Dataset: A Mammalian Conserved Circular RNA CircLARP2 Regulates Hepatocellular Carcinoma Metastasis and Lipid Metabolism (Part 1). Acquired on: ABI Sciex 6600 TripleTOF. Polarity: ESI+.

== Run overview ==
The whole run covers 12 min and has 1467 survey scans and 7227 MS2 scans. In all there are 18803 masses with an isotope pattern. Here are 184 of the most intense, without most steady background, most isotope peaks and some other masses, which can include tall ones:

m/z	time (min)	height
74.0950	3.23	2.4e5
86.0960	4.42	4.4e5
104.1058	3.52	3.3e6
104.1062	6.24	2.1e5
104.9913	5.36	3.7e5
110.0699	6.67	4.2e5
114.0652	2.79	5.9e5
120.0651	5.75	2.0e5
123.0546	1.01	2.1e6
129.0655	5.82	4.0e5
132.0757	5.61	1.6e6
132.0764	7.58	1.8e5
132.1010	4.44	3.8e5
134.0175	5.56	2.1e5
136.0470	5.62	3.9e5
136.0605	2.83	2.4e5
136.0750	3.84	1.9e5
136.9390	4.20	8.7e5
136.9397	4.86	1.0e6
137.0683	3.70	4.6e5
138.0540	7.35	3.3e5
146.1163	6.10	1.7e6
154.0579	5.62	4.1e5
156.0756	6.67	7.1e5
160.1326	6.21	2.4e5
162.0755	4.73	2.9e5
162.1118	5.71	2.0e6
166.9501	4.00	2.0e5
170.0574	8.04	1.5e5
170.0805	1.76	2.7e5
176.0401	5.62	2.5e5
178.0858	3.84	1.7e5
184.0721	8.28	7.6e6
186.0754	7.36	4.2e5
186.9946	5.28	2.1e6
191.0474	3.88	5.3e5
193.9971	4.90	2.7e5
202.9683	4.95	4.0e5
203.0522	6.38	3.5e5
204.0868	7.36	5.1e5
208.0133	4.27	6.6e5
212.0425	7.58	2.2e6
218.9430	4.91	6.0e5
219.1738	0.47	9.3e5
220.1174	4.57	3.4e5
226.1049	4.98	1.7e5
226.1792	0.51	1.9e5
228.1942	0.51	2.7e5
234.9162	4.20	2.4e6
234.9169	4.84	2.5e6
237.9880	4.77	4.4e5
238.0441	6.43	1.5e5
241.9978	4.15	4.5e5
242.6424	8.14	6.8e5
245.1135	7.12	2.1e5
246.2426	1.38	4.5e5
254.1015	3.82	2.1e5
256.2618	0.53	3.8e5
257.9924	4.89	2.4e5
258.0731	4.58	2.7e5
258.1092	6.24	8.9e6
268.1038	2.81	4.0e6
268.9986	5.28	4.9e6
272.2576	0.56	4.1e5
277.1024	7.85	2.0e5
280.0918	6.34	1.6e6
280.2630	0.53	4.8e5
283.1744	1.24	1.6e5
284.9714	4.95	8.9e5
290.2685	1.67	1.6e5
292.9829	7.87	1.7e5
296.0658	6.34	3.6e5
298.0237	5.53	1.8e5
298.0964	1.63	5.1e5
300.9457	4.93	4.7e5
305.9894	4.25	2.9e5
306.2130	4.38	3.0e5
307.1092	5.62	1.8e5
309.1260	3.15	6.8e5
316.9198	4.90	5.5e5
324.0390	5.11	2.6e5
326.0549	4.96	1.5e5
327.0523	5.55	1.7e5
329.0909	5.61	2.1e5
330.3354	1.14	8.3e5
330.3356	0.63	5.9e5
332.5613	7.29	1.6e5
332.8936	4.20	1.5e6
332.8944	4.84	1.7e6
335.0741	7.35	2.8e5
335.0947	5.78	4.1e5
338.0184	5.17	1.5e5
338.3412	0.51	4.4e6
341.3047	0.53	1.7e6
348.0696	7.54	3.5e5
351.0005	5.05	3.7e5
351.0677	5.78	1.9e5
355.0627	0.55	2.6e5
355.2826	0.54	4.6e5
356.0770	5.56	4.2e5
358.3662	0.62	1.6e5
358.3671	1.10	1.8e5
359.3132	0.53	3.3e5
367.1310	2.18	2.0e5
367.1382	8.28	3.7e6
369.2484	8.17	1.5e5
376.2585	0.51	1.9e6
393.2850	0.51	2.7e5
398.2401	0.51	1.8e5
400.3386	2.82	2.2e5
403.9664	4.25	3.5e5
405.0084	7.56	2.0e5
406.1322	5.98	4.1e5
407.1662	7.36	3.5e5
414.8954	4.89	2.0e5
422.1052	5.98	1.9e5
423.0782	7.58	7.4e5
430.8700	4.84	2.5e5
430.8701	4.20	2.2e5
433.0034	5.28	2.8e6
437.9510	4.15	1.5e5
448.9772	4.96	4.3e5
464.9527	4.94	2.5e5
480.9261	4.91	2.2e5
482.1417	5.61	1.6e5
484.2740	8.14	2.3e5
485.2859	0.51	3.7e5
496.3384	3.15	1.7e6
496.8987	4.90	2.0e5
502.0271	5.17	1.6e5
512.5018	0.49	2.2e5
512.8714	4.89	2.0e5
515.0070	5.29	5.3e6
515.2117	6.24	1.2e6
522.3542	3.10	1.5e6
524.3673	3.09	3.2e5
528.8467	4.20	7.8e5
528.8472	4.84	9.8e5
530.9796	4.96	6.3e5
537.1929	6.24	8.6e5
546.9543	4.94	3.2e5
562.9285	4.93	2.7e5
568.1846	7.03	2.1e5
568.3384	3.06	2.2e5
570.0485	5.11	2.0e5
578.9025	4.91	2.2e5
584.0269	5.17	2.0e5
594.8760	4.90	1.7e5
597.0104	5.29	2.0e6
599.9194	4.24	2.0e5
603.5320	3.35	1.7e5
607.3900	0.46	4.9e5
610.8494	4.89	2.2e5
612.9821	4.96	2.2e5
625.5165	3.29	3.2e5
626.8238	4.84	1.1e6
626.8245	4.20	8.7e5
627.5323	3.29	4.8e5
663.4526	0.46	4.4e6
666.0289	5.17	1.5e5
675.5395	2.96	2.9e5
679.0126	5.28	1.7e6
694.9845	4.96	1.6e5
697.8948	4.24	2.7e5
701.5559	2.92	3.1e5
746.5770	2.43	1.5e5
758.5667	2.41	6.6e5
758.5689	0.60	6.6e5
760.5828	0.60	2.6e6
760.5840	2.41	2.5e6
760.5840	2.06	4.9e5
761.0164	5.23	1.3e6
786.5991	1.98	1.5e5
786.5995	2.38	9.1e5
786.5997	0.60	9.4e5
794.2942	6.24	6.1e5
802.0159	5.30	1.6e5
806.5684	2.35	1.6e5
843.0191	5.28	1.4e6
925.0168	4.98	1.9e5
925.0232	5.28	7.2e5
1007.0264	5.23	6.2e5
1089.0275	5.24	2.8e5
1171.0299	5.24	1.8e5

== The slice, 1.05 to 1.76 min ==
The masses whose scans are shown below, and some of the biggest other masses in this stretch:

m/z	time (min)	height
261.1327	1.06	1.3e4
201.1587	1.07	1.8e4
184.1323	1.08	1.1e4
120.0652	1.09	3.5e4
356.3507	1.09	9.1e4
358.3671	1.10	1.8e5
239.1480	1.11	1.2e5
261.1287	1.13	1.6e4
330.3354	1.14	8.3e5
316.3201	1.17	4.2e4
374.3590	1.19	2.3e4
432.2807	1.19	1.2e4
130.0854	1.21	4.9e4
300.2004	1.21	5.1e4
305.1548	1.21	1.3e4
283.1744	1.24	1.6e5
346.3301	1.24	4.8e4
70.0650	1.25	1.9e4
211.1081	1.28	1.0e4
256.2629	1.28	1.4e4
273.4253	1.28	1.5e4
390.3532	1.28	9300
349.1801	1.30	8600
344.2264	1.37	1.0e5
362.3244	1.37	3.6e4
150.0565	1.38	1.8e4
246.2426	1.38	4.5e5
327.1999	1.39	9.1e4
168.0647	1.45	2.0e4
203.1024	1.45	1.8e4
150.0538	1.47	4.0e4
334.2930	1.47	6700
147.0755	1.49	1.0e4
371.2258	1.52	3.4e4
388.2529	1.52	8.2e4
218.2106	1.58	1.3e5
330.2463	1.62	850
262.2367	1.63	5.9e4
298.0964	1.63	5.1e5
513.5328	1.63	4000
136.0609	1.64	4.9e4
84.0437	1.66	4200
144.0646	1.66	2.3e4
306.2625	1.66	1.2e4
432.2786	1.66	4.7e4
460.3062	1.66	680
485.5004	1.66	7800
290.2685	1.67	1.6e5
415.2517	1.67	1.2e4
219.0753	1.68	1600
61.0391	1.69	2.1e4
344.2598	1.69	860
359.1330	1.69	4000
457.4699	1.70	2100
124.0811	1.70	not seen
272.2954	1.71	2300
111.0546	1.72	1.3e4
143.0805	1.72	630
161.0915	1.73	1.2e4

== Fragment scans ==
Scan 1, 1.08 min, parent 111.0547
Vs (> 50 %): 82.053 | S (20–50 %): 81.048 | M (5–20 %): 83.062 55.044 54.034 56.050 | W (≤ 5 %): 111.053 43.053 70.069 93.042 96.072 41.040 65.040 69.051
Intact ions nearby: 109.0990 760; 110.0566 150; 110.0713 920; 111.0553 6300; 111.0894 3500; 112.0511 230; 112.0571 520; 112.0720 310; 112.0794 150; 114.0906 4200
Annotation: Small ions: 56.050 C3H6N+, 54.034 C3H4N+.

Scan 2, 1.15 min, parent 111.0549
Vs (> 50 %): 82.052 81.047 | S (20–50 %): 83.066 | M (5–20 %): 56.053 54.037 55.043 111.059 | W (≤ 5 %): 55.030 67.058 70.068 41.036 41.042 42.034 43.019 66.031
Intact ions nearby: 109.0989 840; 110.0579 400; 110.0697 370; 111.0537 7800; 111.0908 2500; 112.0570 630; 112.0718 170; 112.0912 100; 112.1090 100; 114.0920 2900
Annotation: Ion formula probably C5H7N2O+. The call may need more than this one scan.
Ranked candidates for C5H6N2O [M+H]+:
2-amino-3-hydroxypyridine, Nc1ncccc1O: 0.21
3-Hydroxy-4-aminopyridine, Nc1ccncc1O: 0.08
not listed: 0.71

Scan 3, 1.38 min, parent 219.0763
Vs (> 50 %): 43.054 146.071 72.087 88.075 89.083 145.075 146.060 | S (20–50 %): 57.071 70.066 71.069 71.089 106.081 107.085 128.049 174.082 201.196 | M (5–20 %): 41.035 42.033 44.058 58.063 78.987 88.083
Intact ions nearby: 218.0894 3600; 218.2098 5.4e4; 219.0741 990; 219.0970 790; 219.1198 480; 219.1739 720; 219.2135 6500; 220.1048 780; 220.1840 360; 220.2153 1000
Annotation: Small ions: 128.049 C9H6N+, 70.066 C4H8N+, 57.071 C4H9+, 43.054 C3H7+, 42.033 C2H4N+. Often a marker: 70.066 (proline immonium); isomers are possible. The spectrum may be mixed.

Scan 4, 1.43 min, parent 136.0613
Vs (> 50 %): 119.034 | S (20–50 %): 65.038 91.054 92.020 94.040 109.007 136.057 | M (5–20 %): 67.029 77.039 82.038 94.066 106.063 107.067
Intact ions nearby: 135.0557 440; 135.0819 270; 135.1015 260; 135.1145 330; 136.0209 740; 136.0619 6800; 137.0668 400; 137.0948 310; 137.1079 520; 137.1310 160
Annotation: Ion formula C5H6N5+; adduct and structure open. A better scan would help confirm this.

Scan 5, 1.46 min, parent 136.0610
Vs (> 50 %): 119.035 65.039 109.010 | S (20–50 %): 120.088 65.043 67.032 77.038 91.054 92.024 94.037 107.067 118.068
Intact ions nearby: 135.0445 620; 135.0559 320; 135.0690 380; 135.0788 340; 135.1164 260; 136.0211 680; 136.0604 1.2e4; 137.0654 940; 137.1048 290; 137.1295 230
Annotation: Mass differences fit NH3 to 119.035. Small ions: 91.054 C7H7+, 77.038 C6H5+. Often a marker: 91.054 (benzyl or tropylium); isomers are possible.

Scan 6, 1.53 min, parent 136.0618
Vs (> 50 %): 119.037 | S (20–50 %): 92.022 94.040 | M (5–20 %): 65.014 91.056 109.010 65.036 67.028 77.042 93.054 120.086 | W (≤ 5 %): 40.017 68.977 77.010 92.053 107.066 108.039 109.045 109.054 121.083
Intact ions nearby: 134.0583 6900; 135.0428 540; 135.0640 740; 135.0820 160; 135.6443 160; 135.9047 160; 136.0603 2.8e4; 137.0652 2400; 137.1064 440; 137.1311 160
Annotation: Ion formula C5H6N5+; adduct and structure open. A better scan would help confirm this.

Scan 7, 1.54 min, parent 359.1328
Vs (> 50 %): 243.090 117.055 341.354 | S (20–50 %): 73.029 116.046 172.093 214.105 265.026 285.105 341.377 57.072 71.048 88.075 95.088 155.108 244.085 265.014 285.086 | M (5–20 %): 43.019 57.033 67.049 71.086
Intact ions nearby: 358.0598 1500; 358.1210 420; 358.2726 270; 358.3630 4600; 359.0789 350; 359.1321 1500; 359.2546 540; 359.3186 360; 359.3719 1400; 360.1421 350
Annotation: Small ions: 88.075 C4H10NO+, 73.029 C3H5O2+, 71.086 C5H11+, 57.033 C3H5O+. The spectrum may be mixed.

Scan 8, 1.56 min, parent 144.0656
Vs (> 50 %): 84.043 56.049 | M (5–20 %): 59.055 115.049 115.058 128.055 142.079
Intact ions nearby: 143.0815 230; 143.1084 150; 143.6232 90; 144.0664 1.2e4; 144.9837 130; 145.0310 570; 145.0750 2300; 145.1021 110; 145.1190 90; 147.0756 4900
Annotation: [M+H]+ of C6H9NO3; best candidate, uncertain: Methyl L-pyroglutamate, COC(=O)C1CCC(O)=N1.
Ranked candidates for C6H9NO3 [M+H]+:
Methyl L-pyroglutamate, COC(=O)C1CCC(O)=N1: 0.51
not listed: 0.49
Annotated peaks:
m/z 56.049 C3H6N+ loss of C3H4O3
m/z 84.043 C4H6NO+ loss of C2H4O2

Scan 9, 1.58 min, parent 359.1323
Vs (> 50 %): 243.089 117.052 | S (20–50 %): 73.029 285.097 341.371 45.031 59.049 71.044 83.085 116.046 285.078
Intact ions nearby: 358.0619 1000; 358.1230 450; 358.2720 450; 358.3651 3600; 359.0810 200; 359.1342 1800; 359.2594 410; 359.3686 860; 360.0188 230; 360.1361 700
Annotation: Small ions: 83.085 C6H11+, 73.029 C3H5O2+, 59.049 C3H7O+. The spectrum may be mixed.

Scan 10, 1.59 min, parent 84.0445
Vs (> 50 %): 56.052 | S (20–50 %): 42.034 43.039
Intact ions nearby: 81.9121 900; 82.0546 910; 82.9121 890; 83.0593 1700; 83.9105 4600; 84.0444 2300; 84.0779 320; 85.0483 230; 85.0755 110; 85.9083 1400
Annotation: Ion formula C4H6NO+; adduct and structure open. May be an in-source fragment. The spectrum may be mixed.

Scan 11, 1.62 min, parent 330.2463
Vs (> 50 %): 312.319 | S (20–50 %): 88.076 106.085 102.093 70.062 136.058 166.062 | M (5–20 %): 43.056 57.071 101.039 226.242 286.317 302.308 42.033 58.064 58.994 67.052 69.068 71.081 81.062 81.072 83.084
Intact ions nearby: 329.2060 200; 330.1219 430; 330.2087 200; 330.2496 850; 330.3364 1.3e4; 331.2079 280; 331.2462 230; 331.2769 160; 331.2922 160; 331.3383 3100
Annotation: Small ions: 106.085 C4H12NO2+, 101.039 C8H5+, 88.076 C4H10NO+, 69.068 C5H9+, 58.064 C3H8N+, 57.071 C4H9+, 42.033 C2H4N+. The spectrum may be mixed.

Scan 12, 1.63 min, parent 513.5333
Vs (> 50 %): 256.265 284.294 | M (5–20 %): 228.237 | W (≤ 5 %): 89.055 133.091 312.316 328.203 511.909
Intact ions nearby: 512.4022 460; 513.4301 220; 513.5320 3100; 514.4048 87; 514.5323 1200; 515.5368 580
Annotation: Candidate ion formulas, none certain: C32H69N2O2+, score 0.26.

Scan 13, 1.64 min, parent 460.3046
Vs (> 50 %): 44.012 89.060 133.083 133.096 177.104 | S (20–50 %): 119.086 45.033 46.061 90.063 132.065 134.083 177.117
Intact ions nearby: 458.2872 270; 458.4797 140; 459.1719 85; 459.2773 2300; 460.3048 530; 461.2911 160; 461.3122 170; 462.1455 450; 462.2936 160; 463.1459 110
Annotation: Small ions: 132.065 C5H10NO3+, 119.086 C9H11+, 89.060 C4H9O2+, 45.033 C2H5O+. Often a marker: 89.060 (polyethylene glycol unit); isomers are possible.

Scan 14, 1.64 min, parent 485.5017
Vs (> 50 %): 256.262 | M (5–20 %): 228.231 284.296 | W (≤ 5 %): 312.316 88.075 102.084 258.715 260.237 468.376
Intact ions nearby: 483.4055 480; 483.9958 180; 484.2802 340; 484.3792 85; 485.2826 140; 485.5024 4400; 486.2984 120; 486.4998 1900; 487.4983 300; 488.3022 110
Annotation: Candidate ion formulas, none certain: C30H65N2O2+, score 0.71. The first would be C30H64N2O2 as [M+H]+. Under C30H65N2O2+: peaks explained: 284.296 C18H38NO+, 256.262 C16H34NO+, 228.231 C14H30NO+.

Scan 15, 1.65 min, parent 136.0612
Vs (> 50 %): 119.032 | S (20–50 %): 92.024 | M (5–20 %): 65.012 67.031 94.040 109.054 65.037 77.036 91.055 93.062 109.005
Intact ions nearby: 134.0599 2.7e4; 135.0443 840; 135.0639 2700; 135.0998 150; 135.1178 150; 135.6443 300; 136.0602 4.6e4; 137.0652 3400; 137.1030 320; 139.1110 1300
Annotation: Ion formula C5H6N5+; adduct and structure open. A better scan would help confirm this.

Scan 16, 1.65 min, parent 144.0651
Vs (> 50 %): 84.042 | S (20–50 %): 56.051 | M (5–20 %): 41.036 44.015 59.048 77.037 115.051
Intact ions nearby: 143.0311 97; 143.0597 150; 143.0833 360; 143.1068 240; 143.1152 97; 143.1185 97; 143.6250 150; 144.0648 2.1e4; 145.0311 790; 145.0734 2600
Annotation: Ion formula C6H10NO3+; adduct and structure open. A better scan would help confirm this. Much of the strong signal is not assigned to this ion.

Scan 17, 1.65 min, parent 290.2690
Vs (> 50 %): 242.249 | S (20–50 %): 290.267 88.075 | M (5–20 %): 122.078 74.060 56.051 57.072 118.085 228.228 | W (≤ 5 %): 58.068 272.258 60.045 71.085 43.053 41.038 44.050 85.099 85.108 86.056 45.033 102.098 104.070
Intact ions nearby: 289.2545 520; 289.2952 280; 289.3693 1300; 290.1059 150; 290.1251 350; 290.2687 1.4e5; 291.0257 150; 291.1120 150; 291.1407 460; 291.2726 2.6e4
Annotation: Tentatively N,N-bis(2-hydroxyethyl)dodecan-1-amine oxide, CCCCCCCCCCCC[N+]([O-])(CCO)CCO or a related isomer (C16H35NO3, [M+H]+). Class: Organonitrogen compounds.
Ranked candidates for C16H35NO3 [M+H]+:
N,N-bis(2-hydroxyethyl)dodecan-1-amine oxide, CCCCCCCCCCCC[N+]([O-])(CCO)CCO: 0.41
not listed: 0.59
Annotated peaks:
m/z 74.060 C3H8NO+
m/z 88.075 C4H10NO+
m/z 118.085 C5H12NO2+ loss of C11H24O
m/z 242.249 C15H32NO+ loss of CH4O2
m/z 272.258 C16H34NO2+ loss of H2O
m/z 290.267 C16H36NO3+ precursor

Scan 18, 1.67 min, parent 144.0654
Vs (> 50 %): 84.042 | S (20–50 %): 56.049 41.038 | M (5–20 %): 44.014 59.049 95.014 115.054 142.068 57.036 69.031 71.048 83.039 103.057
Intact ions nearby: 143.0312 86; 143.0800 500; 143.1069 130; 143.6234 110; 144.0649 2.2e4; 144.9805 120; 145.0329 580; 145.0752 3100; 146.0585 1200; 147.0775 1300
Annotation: Ion C6H10NO3+, likely [M+H]+ of C6H9NO3; structure open.

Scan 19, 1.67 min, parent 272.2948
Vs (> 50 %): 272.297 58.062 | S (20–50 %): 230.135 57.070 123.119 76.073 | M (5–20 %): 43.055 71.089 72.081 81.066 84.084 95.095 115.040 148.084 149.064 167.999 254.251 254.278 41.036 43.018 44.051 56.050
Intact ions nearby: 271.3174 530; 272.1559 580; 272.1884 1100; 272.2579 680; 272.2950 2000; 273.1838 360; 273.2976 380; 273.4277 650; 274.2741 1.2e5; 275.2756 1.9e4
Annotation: Small ions: 72.081 C4H10N+, 57.070 C4H9+, 56.050 C3H6N+, 43.055 C3H7+, 43.018 C2H3O+. The spectrum may be mixed.

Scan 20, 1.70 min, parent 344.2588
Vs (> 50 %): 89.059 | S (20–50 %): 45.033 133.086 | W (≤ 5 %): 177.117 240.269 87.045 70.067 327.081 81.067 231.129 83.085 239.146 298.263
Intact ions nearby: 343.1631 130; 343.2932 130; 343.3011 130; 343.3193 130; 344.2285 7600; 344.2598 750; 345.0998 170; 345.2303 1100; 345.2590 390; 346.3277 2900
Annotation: Small ions: 89.059 C4H9O2+, 45.033 C2H5O+. Often a marker: 89.059 (polyethylene glycol unit); isomers are possible. The spectrum may be mixed.

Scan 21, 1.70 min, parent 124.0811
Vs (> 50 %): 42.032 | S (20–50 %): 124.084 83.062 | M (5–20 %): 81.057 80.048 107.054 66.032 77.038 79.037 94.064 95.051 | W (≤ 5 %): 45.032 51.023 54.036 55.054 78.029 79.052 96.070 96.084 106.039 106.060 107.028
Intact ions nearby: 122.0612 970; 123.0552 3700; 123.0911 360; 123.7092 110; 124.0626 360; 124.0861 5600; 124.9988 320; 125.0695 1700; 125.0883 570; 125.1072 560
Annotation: No annotation.

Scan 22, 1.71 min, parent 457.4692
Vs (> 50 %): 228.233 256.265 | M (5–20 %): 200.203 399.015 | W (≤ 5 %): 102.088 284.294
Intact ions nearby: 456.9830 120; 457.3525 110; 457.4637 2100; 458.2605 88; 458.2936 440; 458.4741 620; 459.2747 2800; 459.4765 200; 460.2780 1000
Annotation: Candidate ion formulas, none certain: C28H61N2O2+, score 0.15.

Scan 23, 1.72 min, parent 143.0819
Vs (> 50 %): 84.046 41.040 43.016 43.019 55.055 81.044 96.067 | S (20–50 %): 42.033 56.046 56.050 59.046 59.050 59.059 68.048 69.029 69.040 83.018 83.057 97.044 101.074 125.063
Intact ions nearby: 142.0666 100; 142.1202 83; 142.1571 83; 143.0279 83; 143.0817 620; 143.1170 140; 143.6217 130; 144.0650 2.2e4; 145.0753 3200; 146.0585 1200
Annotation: Ion formula probably C6H11N2O2+. Another ion of the same compound would help confirm this.

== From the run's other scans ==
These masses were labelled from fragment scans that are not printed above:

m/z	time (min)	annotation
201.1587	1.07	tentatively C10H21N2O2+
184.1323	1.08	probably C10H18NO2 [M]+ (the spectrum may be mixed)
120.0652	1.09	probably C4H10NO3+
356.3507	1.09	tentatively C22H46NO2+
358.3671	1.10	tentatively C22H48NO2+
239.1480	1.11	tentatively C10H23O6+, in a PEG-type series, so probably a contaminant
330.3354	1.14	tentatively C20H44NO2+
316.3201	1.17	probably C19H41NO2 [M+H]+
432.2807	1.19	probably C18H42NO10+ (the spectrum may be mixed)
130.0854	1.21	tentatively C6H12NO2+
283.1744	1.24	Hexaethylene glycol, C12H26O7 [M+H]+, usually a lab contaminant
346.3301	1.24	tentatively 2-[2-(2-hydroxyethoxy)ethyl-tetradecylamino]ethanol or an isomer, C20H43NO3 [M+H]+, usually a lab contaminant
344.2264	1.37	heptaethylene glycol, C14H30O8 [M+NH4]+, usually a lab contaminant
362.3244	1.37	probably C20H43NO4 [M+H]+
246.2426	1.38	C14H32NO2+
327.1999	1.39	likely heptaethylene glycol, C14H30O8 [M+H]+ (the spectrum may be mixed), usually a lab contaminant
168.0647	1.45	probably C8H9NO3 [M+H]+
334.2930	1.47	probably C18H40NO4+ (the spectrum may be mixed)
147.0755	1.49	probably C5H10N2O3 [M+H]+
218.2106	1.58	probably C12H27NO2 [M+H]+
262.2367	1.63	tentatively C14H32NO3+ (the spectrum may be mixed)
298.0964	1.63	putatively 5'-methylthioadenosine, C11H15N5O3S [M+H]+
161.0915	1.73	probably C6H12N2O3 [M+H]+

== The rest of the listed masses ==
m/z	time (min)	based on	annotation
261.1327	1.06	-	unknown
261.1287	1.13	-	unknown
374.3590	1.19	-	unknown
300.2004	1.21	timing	probably [M+NH4]+ of the molecule that gives 283.1744 (Hexaethylene glycol), usually a lab contaminant
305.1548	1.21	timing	probably [M+Na]+ of the molecule that gives 283.1744 (Hexaethylene glycol), usually a lab contaminant
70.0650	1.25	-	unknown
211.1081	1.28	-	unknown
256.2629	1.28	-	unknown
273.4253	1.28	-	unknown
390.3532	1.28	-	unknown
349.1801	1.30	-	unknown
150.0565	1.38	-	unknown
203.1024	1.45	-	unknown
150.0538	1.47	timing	probably [M+H-H2O]+ of the molecule that gives 168.0647 (C8H9NO3)
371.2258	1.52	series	probably a PEG-type polymer or detergent, in a series with steps of C2H4O
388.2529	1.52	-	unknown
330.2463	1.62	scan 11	unknown
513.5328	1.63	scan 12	unknown
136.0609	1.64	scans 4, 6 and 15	probably C5H6N5+
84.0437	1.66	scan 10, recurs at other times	probably C4H6NO+ (the spectrum may be mixed) (perhaps background, or a peak's tail)
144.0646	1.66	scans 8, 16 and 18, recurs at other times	tentatively Methyl L-pyroglutamate, C6H9NO3 [M+H]+ (perhaps background, or a peak's tail)
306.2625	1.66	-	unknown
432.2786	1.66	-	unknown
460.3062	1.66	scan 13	unknown
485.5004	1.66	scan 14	unknown
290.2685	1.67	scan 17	tentatively N,N-bis(2-hydroxyethyl)dodecan-1-amine oxide or an isomer, C16H35NO3 [M+H]+, usually a lab contaminant
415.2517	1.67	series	probably a PEG-type polymer or detergent, in a series with steps of C2H4O
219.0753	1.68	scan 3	unknown
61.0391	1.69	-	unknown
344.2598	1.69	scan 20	unknown
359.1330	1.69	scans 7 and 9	unknown
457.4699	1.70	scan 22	unknown
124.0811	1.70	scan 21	unknown
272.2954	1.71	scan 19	unknown
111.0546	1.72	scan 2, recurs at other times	tentatively C5H7N2O+ (perhaps background, or a peak's tail)
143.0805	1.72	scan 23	tentatively C6H11N2O2+

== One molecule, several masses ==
- At 1.24 min, 3 masses probably come from one molecule, Hexaethylene glycol (C12H26O7), usually a lab contaminant: 283.1744 [M+H]+, 305.1548 [M+Na]+ and 300.2004 [M+NH4]+.
- At 1.45 min, 2 masses probably come from one molecule, C8H9NO3: 168.0647 [M+H]+ and 150.0538 [M+H-H2O]+.